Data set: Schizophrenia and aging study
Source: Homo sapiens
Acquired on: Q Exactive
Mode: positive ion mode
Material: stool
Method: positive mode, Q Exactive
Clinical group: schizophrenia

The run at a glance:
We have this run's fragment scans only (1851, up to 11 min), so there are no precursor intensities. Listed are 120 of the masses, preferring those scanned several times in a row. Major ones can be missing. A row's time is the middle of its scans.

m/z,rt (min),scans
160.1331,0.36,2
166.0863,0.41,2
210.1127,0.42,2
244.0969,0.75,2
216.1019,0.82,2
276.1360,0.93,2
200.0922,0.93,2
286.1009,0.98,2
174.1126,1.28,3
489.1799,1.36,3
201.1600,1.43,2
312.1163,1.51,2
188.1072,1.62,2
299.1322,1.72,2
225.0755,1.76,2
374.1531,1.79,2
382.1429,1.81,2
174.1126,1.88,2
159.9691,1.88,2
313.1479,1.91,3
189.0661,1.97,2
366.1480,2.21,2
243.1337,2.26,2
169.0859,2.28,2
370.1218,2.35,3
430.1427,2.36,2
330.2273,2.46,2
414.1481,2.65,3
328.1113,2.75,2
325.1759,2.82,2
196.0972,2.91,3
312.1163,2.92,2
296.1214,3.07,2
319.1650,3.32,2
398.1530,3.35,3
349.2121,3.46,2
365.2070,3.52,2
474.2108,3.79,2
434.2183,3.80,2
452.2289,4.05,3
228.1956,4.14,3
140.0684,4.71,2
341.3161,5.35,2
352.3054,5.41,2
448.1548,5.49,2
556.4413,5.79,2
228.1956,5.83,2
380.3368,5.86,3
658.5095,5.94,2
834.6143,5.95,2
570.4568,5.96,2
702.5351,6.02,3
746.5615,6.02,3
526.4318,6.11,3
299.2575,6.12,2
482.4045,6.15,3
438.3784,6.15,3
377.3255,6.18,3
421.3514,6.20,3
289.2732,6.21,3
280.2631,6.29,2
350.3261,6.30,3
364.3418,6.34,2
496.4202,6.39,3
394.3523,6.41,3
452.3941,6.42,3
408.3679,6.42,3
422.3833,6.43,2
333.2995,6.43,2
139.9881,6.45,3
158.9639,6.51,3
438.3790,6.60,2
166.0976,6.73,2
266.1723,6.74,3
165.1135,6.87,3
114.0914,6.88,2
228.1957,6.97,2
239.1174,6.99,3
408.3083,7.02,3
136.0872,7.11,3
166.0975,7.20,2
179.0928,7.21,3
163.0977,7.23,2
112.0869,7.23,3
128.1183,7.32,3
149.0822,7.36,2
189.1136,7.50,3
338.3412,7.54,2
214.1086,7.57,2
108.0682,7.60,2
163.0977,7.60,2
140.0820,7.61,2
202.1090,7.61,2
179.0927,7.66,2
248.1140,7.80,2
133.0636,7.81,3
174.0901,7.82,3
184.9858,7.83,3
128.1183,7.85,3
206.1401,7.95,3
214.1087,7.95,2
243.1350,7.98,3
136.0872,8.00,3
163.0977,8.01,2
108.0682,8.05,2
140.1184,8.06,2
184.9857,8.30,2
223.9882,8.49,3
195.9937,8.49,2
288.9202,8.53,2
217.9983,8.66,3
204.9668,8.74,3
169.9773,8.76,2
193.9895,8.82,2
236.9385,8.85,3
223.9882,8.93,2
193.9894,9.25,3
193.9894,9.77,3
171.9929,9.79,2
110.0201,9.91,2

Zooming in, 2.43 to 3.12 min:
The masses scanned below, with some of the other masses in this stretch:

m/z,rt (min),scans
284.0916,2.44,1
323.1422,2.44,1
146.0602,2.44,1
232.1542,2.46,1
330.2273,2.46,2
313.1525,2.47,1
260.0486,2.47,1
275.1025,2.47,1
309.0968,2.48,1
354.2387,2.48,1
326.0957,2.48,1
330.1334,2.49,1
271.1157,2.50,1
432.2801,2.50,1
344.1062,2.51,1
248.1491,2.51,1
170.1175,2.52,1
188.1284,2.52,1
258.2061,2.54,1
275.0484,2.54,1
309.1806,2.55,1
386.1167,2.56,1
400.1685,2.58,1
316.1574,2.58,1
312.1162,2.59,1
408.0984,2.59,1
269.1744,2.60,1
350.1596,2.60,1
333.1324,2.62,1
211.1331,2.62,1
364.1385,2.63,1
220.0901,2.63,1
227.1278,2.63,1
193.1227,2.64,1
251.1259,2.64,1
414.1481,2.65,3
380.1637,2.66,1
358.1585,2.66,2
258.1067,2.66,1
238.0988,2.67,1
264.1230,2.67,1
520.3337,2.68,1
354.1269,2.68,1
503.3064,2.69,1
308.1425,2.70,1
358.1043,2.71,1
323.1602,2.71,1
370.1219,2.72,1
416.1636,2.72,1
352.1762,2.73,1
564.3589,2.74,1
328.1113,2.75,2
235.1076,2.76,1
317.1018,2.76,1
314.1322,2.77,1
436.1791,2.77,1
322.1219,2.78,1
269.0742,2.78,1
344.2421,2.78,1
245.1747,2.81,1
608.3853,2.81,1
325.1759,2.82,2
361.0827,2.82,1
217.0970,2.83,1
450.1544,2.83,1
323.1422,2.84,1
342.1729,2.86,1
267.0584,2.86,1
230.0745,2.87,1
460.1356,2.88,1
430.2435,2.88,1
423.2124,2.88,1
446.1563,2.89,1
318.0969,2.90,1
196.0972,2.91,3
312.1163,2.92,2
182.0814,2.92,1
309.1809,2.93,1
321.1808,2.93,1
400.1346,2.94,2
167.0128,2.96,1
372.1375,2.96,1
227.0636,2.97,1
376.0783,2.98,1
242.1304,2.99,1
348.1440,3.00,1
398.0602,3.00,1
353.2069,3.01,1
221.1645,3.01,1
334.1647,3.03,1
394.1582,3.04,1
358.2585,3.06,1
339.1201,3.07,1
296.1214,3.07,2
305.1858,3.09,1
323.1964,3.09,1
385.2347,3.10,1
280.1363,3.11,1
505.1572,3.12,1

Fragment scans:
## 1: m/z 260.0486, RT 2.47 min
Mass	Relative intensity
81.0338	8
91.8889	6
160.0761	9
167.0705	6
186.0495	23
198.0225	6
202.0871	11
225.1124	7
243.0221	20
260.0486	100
Tentative composition C12H10N3O2S+.

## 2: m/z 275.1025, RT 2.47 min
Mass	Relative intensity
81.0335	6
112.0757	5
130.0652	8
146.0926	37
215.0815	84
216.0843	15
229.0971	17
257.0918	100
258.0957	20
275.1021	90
C14H15N2O4+; most likely C14H14N2O4 as [M+H]+. No structure assigned. A better scan would help confirm this.
Assigned peaks:
  m/z 81.0335 C5H5O+
  m/z 112.0757 C6H10NO+
  m/z 130.0652 C9H8N+
  m/z 215.0815 C12H11N2O2+ (loss of C2H4O2)
  m/z 229.0971 C13H13N2O2+ (loss of CH2O2)
  m/z 257.0918 C14H13N2O3+ (loss of H2O)
  m/z 275.1021 C14H15N2O4+ (precursor)

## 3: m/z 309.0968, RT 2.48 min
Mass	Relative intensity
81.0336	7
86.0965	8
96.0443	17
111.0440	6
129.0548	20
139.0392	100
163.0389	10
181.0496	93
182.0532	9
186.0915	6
Tentative composition C15H17O7+.
Assigned peaks:
  m/z 81.0336 C5H5O+
  m/z 111.0440 C6H7O2+
  m/z 129.0548 C6H9O3+
  m/z 139.0392 C7H7O3+
  m/z 163.0389 C9H7O3+
  m/z 181.0496 C9H9O4+

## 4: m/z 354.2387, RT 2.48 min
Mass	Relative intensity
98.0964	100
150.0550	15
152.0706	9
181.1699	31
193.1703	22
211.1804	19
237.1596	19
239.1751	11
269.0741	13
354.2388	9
C18H32N3O4+; most likely C18H31N3O4 as [M+H]+. No structure assigned.
Assigned peaks:
  m/z 98.0964 C6H12N+
  m/z 150.0550 C8H8NO2+
  m/z 152.0706 C8H10NO2+
  m/z 181.1699 C11H21N2+
  m/z 193.1703 C12H21N2+
  m/z 211.1804 C12H23N2O+
  m/z 237.1596 C13H21N2O2+
  m/z 239.1751 C13H23N2O2+
  m/z 354.2388 C18H32N3O4+ (precursor)

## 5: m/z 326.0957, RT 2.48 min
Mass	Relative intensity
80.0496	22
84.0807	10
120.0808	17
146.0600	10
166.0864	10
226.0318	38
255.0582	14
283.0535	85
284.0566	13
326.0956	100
Tentative composition C17H16N3O2S+.
Assigned peaks:
  m/z 80.0496 C5H6N+
  m/z 84.0807 C5H10N+
  m/z 120.0808 C8H10N+
  m/z 146.0600 C9H8NO+
  m/z 166.0864 C9H12NO2+
  m/z 226.0318 C13H8NOS+
  m/z 255.0582 C14H11N2OS+ (loss of C3H5NO)
  m/z 283.0535 C15H11N2O2S+ (loss of C2H5N)
  m/z 326.0956 C17H16N3O2S+ (precursor)

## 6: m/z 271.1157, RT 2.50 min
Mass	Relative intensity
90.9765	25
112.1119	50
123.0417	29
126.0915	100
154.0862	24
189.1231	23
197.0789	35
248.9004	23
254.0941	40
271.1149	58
Fragments with one fitting formula: 154.0862 C8H12NO2+, 126.0915 C7H12NO+, 112.1119 C7H14N+. Formula: undetermined. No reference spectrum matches.

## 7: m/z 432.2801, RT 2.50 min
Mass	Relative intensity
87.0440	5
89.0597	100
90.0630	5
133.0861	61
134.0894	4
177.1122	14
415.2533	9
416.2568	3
Likely Nonaethylene glycol, OCCOCCOCCOCCOCCOCCOCCOCCOCCO (C18H38O10, [M+NH4]+).
Assigned peaks:
  m/z 87.0440 C4H7O2+
  m/z 89.0597 C4H9O2+
  m/z 133.0861 C6H13O3+
  m/z 177.1122 C8H17O4+
  m/z 415.2533 C18H39O10+ (loss of NH3)
Structure candidates for C18H38O10 [M+NH4]+, most likely first:
  Nonaethylene glycol, OCCOCCOCCOCCOCCOCCOCCOCCOCCO: 88%
  none of these: 12%

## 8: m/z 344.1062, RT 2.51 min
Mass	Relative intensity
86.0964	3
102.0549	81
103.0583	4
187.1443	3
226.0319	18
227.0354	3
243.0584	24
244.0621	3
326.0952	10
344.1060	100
Tentative composition C17H18N3O3S+.
Assigned peaks:
  m/z 102.0549 C4H8NO2+
  m/z 226.0319 C13H8NOS+
  m/z 243.0584 C13H11N2OS+
  m/z 326.0952 C17H16N3O2S+ (loss of H2O)
  m/z 344.1060 C17H18N3O3S+ (precursor)

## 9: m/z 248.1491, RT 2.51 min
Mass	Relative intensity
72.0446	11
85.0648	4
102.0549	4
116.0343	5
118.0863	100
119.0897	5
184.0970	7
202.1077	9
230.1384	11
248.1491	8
Likely CCOC(=O)CCNC(=O)C(O)C(C)(C)CO (C11H21NO5, [M+H]+). Class: Carboxylic acids and derivatives.
Assigned peaks:
  m/z 72.0446 C3H6NO+
  m/z 85.0648 C5H9O+
  m/z 102.0549 C4H8NO2+
  m/z 116.0343 C4H6NO3+
  m/z 118.0863 C5H12NO2+
  m/z 184.0970 C9H14NO3+
  m/z 202.1077 C9H16NO4+ (loss of C2H6O)
  m/z 230.1384 C11H20NO4+ (loss of H2O)
  m/z 248.1491 C11H22NO5+ (precursor)
Structure candidates for C11H21NO5 [M+H]+, most likely first:
  CCOC(=O)CCNC(=O)C(O)C(C)(C)CO: 74%
  none of these: 26%

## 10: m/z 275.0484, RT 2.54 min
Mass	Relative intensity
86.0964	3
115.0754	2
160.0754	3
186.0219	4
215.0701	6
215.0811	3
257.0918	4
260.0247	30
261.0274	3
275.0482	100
C13H11N2O3S+; most likely C13H10N2O3S as [M+H]+. No structure assigned.
Assigned peaks:
  m/z 160.0754 C10H10NO+
  m/z 186.0219 C7H8NO3S+ (loss of C6H3N)
  m/z 215.0701 C13H11O3+ (loss of N2S)
  m/z 215.0811 C12H11N2O2+ (loss of COS)
  m/z 260.0247 C12H8N2O3S+•
  m/z 275.0482 C13H11N2O3S+ (precursor)

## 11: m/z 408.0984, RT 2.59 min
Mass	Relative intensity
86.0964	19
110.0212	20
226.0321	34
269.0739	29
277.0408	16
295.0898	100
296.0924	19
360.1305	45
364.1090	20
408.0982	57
Precursor loses CO2 to 364.1090. Fragments with one fitting formula: 86.0964 C5H12N+. Possible markers: 86.0964 (leucine or isoleucine immonium). Formula: undetermined. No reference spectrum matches.

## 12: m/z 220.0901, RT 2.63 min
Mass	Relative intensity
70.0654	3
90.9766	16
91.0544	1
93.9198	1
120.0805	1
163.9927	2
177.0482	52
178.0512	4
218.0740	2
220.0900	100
Tentatively 3-piperazin-1-yl-1,2-benzothiazole, c1ccc2c(N3CCNCC3)nsc2c1 (C11H13N3S, [M+H]+).
Assigned peaks:
  m/z 70.0654 C4H8N+
  m/z 177.0482 C9H9N2S+ (loss of C2H5N)
  m/z 220.0900 C11H14N3S+ (precursor)
Structure candidates for C11H13N3S [M+H]+, most likely first:
  3-piperazin-1-yl-1,2-benzothiazole, c1ccc2c(N3CCNCC3)nsc2c1: 59%
  Thieno[2,3-c]pyridine, 7-(1-piperazinyl)-, c1cc2ccsc2c(N2CCNCC2)n1: 3%
  4-piperazin-1-ylthieno[3,2-c]pyridine, c1cc2sccc2c(N2CCNCC2)n1: 3%
  none of these: 35%

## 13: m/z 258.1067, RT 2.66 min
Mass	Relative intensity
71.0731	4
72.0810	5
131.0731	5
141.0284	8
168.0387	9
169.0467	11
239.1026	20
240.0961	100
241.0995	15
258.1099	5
Precursor loses H2O to 240.0961. Fragments with one fitting formula: 72.0810 C4H10N+. Formula: undetermined. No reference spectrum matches.

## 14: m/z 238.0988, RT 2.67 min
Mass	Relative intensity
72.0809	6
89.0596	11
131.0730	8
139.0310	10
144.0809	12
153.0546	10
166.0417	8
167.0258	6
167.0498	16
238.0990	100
Tentatively hydroxybupropion, CC(NC(C)(C)CO)C(=O)c1cccc(Cl)c1 (C13H18ClNO2, [M+H-H2O]+).
Assigned peaks:
  m/z 72.0809 C4H10N+
  m/z 131.0730 C9H9N+•
  m/z 139.0310 C8H8Cl+ (loss of C5H9NO)
  m/z 144.0809 C10H10N+ (loss of C3H7ClO)
  m/z 166.0417 C9H9ClN+ (loss of C4H8O)
  m/z 167.0258 C9H8ClO+ (loss of C4H9N)
  m/z 167.0498 C9H10ClN+•
  m/z 238.0990 C13H17ClNO+ (precursor)
Structure candidates for C13H18ClNO2 [M+H-H2O]+, most likely first:
  hydroxybupropion, CC(NC(C)(C)CO)C(=O)c1cccc(Cl)c1: 58%
  none of these: 42%

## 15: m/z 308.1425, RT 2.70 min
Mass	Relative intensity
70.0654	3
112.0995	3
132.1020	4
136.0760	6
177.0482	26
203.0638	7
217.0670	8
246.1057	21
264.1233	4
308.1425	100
Tentative composition C15H22N3O2S+.
Assigned peaks:
  m/z 70.0654 C4H8N+
  m/z 132.1020 C6H14NO2+
  m/z 136.0760 C8H10NO+
  m/z 177.0482 C9H9N2S+
  m/z 203.0638 C11H11N2S+
  m/z 217.0670 C11H11N3S+•
  m/z 246.1057 C13H16N3S+ (loss of C2H6O2)
  m/z 308.1425 C15H22N3O2S+ (precursor)
Structure candidates for C15H21N3O2S [M+H]+, most likely first:
  Fabomotizole, CCOc1ccc2nc(SCCN3CCOCC3)[nH]c2c1: 10%
  COCC(O)CN1CCN(c2nsc3ccccc23)CC1: 6%
  none of these: 84%

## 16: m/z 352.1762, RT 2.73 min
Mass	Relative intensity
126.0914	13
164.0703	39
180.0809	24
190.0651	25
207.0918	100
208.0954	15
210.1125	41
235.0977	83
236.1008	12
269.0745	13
C19H22N5O2+; most likely C19H21N5O2 as [M+H]+. No structure assigned.
Assigned peaks:
  m/z 126.0914 C7H12NO+
  m/z 164.0703 C9H10NO2+
  m/z 180.0809 C13H10N+
  m/z 190.0651 C14H8N+
  m/z 207.0918 C14H11N2+
  m/z 235.0977 C14H11N4+
Structure candidates for C19H21N5O2 [M+H]+, most likely first:
  CC(C)C(NCc1ccc(-c2ccccc2-c2nn[nH]n2)cc1)C(=O)O: 46%
  none of these: 54%

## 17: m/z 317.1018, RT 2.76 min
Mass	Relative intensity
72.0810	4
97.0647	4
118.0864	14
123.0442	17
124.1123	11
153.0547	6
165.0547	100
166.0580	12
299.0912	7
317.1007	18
C17H17O6+; most likely C17H16O6 as [M+H]+. No structure assigned.
Assigned peaks:
  m/z 97.0647 C6H9O+
  m/z 123.0442 C7H7O2+
  m/z 153.0547 C8H9O3+
  m/z 165.0547 C9H9O3+
  m/z 299.0912 C17H15O5+ (loss of H2O)
  m/z 317.1007 C17H17O6+ (precursor)

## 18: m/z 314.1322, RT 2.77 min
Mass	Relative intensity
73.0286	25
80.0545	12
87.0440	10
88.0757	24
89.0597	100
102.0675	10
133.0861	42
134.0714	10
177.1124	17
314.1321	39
Fragments with one fitting formula: 134.0714 C7H8N3+, 133.0861 C6H13O3+, 89.0597 C4H9O2+, 88.0757 C4H10NO+, 87.0440 C4H7O2+, 73.0286 C3H5O2+. Possible markers: 133.0861 (polyethylene glycol unit), 89.0597 (polyethylene glycol unit). Formula: undetermined. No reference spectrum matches.

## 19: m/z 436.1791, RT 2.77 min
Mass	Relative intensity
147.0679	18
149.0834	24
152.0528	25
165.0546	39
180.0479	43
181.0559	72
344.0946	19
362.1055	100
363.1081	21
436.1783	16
Tentative composition C22H30NO6S+.
Assigned peaks:
  m/z 147.0679 C9H9NO+•
  m/z 149.0834 C9H11NO+•
  m/z 152.0528 C8H10NS+
  m/z 165.0546 C9H9O3+
  m/z 180.0479 C9H10NOS+
  m/z 181.0559 C9H11NOS+•
  m/z 362.1055 C18H20NO5S+ (loss of C4H10O)
  m/z 436.1783 C22H30NO6S+ (precursor)

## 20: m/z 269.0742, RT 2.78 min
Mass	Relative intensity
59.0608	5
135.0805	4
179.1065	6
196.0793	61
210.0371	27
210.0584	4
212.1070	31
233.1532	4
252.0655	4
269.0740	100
Tentative composition C15H13N2OS+. Possibly formed in the source.

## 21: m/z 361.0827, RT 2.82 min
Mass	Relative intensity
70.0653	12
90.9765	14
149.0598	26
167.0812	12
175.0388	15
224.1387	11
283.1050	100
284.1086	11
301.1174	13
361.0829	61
Tentative composition C15H18N2NaO5S+.
Assigned peaks:
  m/z 70.0653 C4H8N+
  m/z 149.0598 C9H9O2+
  m/z 167.0812 C8H11N2O2+
  m/z 175.0388 C10H7O3+
  m/z 283.1050 C14H16N2NaO3+ (loss of CH2O2S)
  m/z 361.0829 C15H18N2NaO5S+ (precursor)

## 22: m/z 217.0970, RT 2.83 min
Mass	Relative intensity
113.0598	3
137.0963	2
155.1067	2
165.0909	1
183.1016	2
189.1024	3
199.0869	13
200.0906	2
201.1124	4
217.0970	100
Composition C12H13N2O2+; not identified further.
Assigned peaks:
  m/z 113.0598 C6H9O2+
  m/z 189.1024 C11H13N2O+ (loss of CO)
  m/z 199.0869 C12H11N2O+ (loss of H2O)
  m/z 217.0970 C12H13N2O2+ (precursor)
Structure candidates for C12H12N2O2 [M+H]+, most likely first:
  2-[(E)-hydroxyiminomethyl]-5,7-dimethylquinolin-8-ol, Cc1cc(C)c2ccc(C=NO)nc2c1O: 13%
  none of these: 87%

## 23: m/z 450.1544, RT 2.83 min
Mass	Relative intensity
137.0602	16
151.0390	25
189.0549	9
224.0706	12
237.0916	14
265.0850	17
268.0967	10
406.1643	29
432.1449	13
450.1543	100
C25H24NO7+; most likely C25H23NO7 as [M+H]+. No structure assigned.
Assigned peaks:
  m/z 137.0602 C8H9O2+
  m/z 151.0390 C8H7O3+
  m/z 189.0549 C11H9O3+
  m/z 224.0706 C14H10NO2+
  m/z 237.0916 C16H13O2+
  m/z 268.0967 C16H14NO3+
  m/z 406.1643 C24H24NO5+ (loss of CO2)
  m/z 432.1449 C25H22NO6+ (loss of H2O)
  m/z 450.1543 C25H24NO7+ (precursor)

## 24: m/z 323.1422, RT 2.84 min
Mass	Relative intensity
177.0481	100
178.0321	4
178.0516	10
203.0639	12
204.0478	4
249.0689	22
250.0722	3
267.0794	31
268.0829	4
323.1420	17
C16H23N2O3S+; most likely C16H22N2O3S as [M+H]+. No structure assigned.
Assigned peaks:
  m/z 177.0481 C9H9N2S+
  m/z 178.0321 C9H8NOS+
  m/z 203.0639 C11H11N2S+
  m/z 249.0689 C12H13N2O2S+ (loss of C4H10O)
  m/z 267.0794 C12H15N2O3S+ (loss of C4H8)
  m/z 323.1420 C16H23N2O3S+ (precursor)

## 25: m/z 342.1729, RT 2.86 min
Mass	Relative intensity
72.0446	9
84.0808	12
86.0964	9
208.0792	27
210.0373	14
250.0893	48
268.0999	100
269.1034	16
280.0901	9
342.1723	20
Tentative composition C17H28NO4S+.
Assigned peaks:
  m/z 72.0446 C3H6NO+
  m/z 84.0808 C5H10N+
  m/z 86.0964 C5H12N+
  m/z 208.0792 C11H14NOS+
  m/z 268.0999 C13H18NO3S+ (loss of C4H10O)
  m/z 342.1723 C17H28NO4S+ (precursor)

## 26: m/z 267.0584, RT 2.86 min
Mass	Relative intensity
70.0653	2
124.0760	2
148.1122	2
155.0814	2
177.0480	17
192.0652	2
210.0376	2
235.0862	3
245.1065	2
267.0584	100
Tentative composition C9H12N2NaO6+.

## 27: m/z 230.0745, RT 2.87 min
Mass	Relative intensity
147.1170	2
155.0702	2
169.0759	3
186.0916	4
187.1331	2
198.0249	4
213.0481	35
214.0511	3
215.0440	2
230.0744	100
Tentative composition C12H12N3S+.
Assigned peaks:
  m/z 169.0759 C11H9N2+ (loss of CH3NS)
  m/z 198.0249 C11H6N2S+•
  m/z 213.0481 C12H9N2S+ (loss of NH3)
  m/z 230.0744 C12H12N3S+ (precursor)

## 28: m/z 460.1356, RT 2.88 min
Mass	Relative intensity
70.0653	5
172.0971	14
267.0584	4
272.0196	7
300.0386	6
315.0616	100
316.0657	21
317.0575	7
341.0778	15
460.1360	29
Fragments with one fitting formula: 172.0971 C8H14NO3+, 70.0653 C4H8N+. Formula: undetermined. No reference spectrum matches.

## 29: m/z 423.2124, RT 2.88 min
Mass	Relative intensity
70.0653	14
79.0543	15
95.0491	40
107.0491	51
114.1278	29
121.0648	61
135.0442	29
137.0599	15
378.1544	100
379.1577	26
Precursor loses C2H7N to 378.1544. Formula candidates: C21H31N2O7+, score 0.60. If C21H31N2O7+: assigned product ions: 378.1544 C19H24NO7+, 137.0599 C8H9O2+, 135.0442 C8H7O2+, 121.0648 C8H9O+, 114.1278 C7H16N+, 107.0491 C7H7O+, 95.0491 C6H7O+, 79.0543 C6H7+, 70.0653 C4H8N+. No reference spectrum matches.

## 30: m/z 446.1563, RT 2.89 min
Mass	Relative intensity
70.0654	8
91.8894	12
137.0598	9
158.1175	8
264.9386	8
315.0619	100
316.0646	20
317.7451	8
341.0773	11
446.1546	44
Fragments with one fitting formula: 158.1175 C8H16NO2+, 137.0598 C8H9O2+, 70.0654 C4H8N+. Formula: undetermined. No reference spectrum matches.

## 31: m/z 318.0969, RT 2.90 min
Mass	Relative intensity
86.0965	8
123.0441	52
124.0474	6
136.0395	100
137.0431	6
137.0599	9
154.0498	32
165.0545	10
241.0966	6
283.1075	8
C16H16NO6+; most likely C16H15NO6 as [M+H]+. No structure assigned. Class: Benzene and substituted derivatives.
Assigned peaks:
  m/z 123.0441 C7H7O2+
  m/z 136.0395 C7H6NO2+
  m/z 137.0599 C8H9O2+
  m/z 154.0498 C7H8NO3+
  m/z 165.0545 C9H9O3+

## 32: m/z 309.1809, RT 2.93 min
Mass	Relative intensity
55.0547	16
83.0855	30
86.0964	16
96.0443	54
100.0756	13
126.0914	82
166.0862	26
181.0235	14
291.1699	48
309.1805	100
Composition C16H25N2O4+; not identified further.
Assigned peaks:
  m/z 55.0547 C4H7+
  m/z 83.0855 C6H11+
  m/z 86.0964 C5H12N+
  m/z 96.0443 C5H6NO+
  m/z 100.0756 C5H10NO+
  m/z 126.0914 C7H12NO+
  m/z 166.0862 C9H12NO2+
  m/z 181.0235 C7H5N2O4+
  m/z 291.1699 C16H23N2O3+ (loss of H2O)
  m/z 309.1805 C16H25N2O4+ (precursor)

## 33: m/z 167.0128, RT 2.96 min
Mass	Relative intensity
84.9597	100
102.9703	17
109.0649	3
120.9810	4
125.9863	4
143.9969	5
Likely inorganic or metal-containing ion.

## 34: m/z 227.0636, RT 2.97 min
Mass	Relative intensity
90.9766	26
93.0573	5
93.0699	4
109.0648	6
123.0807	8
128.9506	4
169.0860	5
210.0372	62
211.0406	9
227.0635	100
Precursor loses NH3 to 210.0372. Formula: undetermined. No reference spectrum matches.

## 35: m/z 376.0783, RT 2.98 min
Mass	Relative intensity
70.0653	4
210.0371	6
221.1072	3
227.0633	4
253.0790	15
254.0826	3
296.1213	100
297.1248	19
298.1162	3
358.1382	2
Precursor loses SO3 to 296.1213. Formula candidates: C17H18N3O3S2+, score 0.85. The first would be C17H17N3O3S2 as [M+H]+. If C17H18N3O3S2+: assigned product ions: 296.1213 C17H18N3S+, 253.0790 C15H13N2S+, 227.0633 C13H11N2S+. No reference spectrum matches.

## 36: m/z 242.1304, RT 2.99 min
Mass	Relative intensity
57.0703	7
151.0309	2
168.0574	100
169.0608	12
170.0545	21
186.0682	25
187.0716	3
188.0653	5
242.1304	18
threo-Dihydrobupropion, CC(NC(C)(C)C)C(O)c1cccc(Cl)c1; C13H20ClNO, [M+H]+. No standard was run. Class: Benzene and substituted derivatives.
Assigned peaks:
  m/z 57.0703 C4H9+
  m/z 168.0574 C9H11ClN+ (loss of C4H10O)
  m/z 186.0682 C9H13ClNO+ (loss of C4H8)
  m/z 242.1304 C13H21ClNO+ (precursor)
Structure candidates for C13H20ClNO [M+H]+, most likely first:
  threo-Dihydrobupropion, CC(NC(C)(C)C)C(O)c1cccc(Cl)c1: 96%
  none of these: 4%

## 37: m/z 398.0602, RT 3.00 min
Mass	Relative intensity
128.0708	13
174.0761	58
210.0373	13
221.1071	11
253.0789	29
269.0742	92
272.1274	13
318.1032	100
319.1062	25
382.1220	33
Precursor loses SO3 to 318.1032. Fragments with one fitting formula: 174.0761 C7H12NO4+, 128.0708 C6H10NO2+. Formula candidates: C17H17N3NaO3S2+, score 0.11. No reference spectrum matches.

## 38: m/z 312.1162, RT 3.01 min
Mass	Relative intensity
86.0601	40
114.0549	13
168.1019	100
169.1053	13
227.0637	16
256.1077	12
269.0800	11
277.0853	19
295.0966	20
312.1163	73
Composition C17H18N3OS+; not identified further. A better scan would help confirm this. Some main peaks are unassigned, so the spectrum may be mixed.

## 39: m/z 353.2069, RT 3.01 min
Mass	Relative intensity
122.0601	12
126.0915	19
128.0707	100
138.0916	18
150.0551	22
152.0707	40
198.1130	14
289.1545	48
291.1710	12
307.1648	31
C18H29N2O5+; most likely C18H28N2O5 as [M+H]+. No structure assigned.
Assigned peaks:
  m/z 122.0601 C7H8NO+
  m/z 126.0915 C7H12NO+
  m/z 128.0707 C6H10NO2+
  m/z 138.0916 C8H12NO+
  m/z 150.0551 C8H8NO2+
  m/z 152.0707 C8H10NO2+
  m/z 198.1130 C10H16NO3+
  m/z 289.1545 C16H21N2O3+
  m/z 291.1710 C16H23N2O3+ (loss of C2H6O2)
  m/z 307.1648 C16H23N2O4+ (loss of C2H6O)

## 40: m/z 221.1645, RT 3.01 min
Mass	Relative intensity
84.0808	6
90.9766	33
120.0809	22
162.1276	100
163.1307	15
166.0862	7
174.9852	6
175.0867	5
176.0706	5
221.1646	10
Composition C13H21N2O+; not identified further.
Assigned peaks:
  m/z 84.0808 C5H10N+
  m/z 120.0809 C8H10N+
  m/z 162.1276 C11H16N+ (loss of C2H5NO)
  m/z 221.1646 C13H21N2O+ (precursor)
Structure candidates for C13H20N2O [M+H]+, most likely first:
  3-(1-phenylpropan-2-ylamino)butanamide, CC(CC(N)=O)NC(C)Cc1ccccc1: 17%
  none of these: 83%

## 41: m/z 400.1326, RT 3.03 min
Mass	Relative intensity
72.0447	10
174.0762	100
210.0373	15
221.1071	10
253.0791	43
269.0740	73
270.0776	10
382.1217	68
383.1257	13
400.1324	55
Tentative composition C20H22N3O4S+.
Assigned peaks:
  m/z 72.0447 C3H6NO+
  m/z 174.0762 C7H12NO4+
  m/z 210.0373 C13H8NS+
  m/z 221.1071 C15H13N2+
  m/z 253.0791 C15H13N2S+
  m/z 269.0740 C15H13N2OS+
  m/z 382.1217 C20H20N3O3S+ (loss of H2O)
  m/z 400.1324 C20H22N3O4S+ (precursor)

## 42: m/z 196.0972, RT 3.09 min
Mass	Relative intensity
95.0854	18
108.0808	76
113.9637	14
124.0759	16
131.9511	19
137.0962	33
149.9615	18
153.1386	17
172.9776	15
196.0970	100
C10H14NO3+; most likely C10H13NO3 as [M+H]+. No structure assigned.
Assigned peaks:
  m/z 95.0854 C7H11+
  m/z 108.0808 C7H10N+ (loss of C3H4O3)
  m/z 124.0759 C7H10NO+ (loss of C3H4O2)
  m/z 137.0962 C9H13O+ (loss of CHNO2)
  m/z 196.0970 C10H14NO3+ (precursor)

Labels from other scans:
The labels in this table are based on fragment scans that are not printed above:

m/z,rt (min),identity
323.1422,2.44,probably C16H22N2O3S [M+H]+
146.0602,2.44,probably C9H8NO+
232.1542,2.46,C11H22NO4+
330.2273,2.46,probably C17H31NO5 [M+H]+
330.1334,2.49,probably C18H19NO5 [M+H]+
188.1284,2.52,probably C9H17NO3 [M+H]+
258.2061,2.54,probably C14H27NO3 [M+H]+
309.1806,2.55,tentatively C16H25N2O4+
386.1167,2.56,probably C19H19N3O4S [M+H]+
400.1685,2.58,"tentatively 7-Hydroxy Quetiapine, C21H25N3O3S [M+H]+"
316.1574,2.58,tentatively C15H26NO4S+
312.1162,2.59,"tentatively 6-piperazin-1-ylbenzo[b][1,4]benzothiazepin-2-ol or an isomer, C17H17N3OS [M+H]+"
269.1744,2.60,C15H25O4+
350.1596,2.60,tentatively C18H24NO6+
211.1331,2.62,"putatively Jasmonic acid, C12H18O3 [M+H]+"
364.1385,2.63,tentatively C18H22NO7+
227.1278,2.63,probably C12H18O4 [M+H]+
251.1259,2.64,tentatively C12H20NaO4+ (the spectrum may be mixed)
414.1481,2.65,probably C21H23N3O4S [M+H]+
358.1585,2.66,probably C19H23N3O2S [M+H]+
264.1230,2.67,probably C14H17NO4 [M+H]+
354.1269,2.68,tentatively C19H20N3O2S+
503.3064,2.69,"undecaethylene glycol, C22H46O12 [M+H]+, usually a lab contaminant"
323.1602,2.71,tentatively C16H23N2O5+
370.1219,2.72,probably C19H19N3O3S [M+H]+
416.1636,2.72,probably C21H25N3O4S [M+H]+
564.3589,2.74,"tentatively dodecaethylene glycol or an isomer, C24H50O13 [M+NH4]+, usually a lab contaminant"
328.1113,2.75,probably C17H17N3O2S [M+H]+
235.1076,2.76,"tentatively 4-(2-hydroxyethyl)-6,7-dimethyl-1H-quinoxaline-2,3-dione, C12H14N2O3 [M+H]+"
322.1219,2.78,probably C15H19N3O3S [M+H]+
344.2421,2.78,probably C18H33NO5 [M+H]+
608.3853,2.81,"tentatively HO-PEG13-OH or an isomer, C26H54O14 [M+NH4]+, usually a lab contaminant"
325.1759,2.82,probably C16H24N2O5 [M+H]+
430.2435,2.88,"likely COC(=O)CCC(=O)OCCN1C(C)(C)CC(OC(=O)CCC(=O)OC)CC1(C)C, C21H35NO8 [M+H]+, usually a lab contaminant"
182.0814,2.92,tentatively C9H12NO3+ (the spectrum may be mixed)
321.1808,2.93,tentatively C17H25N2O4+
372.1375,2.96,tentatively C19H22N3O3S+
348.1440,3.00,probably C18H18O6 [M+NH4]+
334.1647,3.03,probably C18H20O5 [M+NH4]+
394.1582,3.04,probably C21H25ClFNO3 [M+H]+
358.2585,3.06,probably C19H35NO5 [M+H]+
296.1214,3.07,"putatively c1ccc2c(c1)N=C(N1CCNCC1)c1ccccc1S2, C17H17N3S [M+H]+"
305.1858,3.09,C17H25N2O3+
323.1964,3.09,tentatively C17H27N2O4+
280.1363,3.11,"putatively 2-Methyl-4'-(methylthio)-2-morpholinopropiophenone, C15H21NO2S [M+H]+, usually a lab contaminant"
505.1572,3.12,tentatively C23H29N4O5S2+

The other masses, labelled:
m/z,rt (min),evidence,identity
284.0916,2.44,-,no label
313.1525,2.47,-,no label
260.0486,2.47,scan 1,tentatively C12H10N3O2S+
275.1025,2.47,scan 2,probably C14H14N2O4 [M+H]+
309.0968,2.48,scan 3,tentatively C15H17O7+
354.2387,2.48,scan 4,probably C18H31N3O4 [M+H]+
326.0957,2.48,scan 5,tentatively C17H16N3O2S+
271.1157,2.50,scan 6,no label
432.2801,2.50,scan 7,"likely Nonaethylene glycol, C18H38O10 [M+NH4]+, usually a lab contaminant"
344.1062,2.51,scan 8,tentatively C17H18N3O3S+
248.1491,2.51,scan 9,"likely CCOC(=O)CCNC(=O)C(O)C(C)(C)CO, C11H21NO5 [M+H]+"
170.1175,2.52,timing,probably [M+H-H2O]+ of the molecule that gives 188.1284 (C9H17NO3)
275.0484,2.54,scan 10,probably C13H10N2O3S [M+H]+
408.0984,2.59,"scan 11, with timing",probably [M+Na]+ of the molecule that gives 386.1167 (C19H19N3O4S)
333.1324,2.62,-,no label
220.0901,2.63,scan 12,"tentatively 3-piperazin-1-yl-1,2-benzothiazole, C11H13N3S [M+H]+"
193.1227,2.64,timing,probably [M+H-H2O]+ of the molecule that gives 211.1331 (putatively Jasmonic acid)
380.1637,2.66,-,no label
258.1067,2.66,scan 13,no label
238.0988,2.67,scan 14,"tentatively hydroxybupropion, C13H18ClNO2 [M+H-H2O]+"
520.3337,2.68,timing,"probably [M+NH4]+ of the molecule that gives 503.3064 (undecaethylene glycol), usually a lab contaminant"
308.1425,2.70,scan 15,tentatively C15H22N3O2S+
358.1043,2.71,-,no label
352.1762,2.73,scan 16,probably C19H21N5O2 [M+H]+
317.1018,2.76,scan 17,probably C17H16O6 [M+H]+
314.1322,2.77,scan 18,no label
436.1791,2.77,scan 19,tentatively C22H30NO6S+
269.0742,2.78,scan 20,tentatively C15H13N2OS+
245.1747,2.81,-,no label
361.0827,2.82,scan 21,tentatively C15H18N2NaO5S+
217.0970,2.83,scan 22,C12H13N2O2+
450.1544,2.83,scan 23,probably C25H23NO7 [M+H]+
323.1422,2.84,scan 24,probably C16H22N2O3S [M+H]+
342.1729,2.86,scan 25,tentatively C17H28NO4S+
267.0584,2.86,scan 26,tentatively C9H12N2NaO6+
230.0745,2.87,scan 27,tentatively C12H12N3S+
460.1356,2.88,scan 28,no label
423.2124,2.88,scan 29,no label
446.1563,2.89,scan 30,no label
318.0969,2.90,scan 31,probably C16H15NO6 [M+H]+
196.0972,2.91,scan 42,probably C10H13NO3 [M+H]+
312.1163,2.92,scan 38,probably C17H18N3OS+ (the spectrum may be mixed)
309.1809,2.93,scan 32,C16H25N2O4+
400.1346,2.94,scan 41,tentatively C20H22N3O4S+
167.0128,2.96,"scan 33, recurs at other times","probably an inorganic or metal-containing ion (perhaps background, or a peak's tail)"
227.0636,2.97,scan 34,no label
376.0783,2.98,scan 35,no label
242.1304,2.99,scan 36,"threo-Dihydrobupropion, C13H20ClNO [M+H]+"
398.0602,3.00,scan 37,no label
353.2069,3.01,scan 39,probably C18H28N2O5 [M+H]+
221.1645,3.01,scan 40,C13H21N2O+
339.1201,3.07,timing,probably [M+Na]+ of the molecule that gives 334.1647 (C18H20O5)
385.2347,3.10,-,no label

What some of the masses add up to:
- At 2.52 min, 2 masses probably come from one molecule, C9H17NO3: 188.1284 [M+H]+ and 170.1175 [M+H-H2O]+.
- At 2.56 min, 2 masses probably come from one molecule, C19H19N3O4S: 386.1167 [M+H]+ and 408.0984 [M+Na]+.
- At 2.62 min, 2 masses probably come from one molecule, putatively Jasmonic acid (C12H18O3): 211.1331 [M+H]+ and 193.1227 [M+H-H2O]+.
- At 2.69 min, 2 masses probably come from one molecule, undecaethylene glycol (C22H46O12), usually a lab contaminant: 503.3064 [M+H]+ and 520.3337 [M+NH4]+.
- At 3.03 min, 2 masses probably come from one molecule, C18H20O5: 334.1647 [M+NH4]+ and 339.1201 [M+Na]+.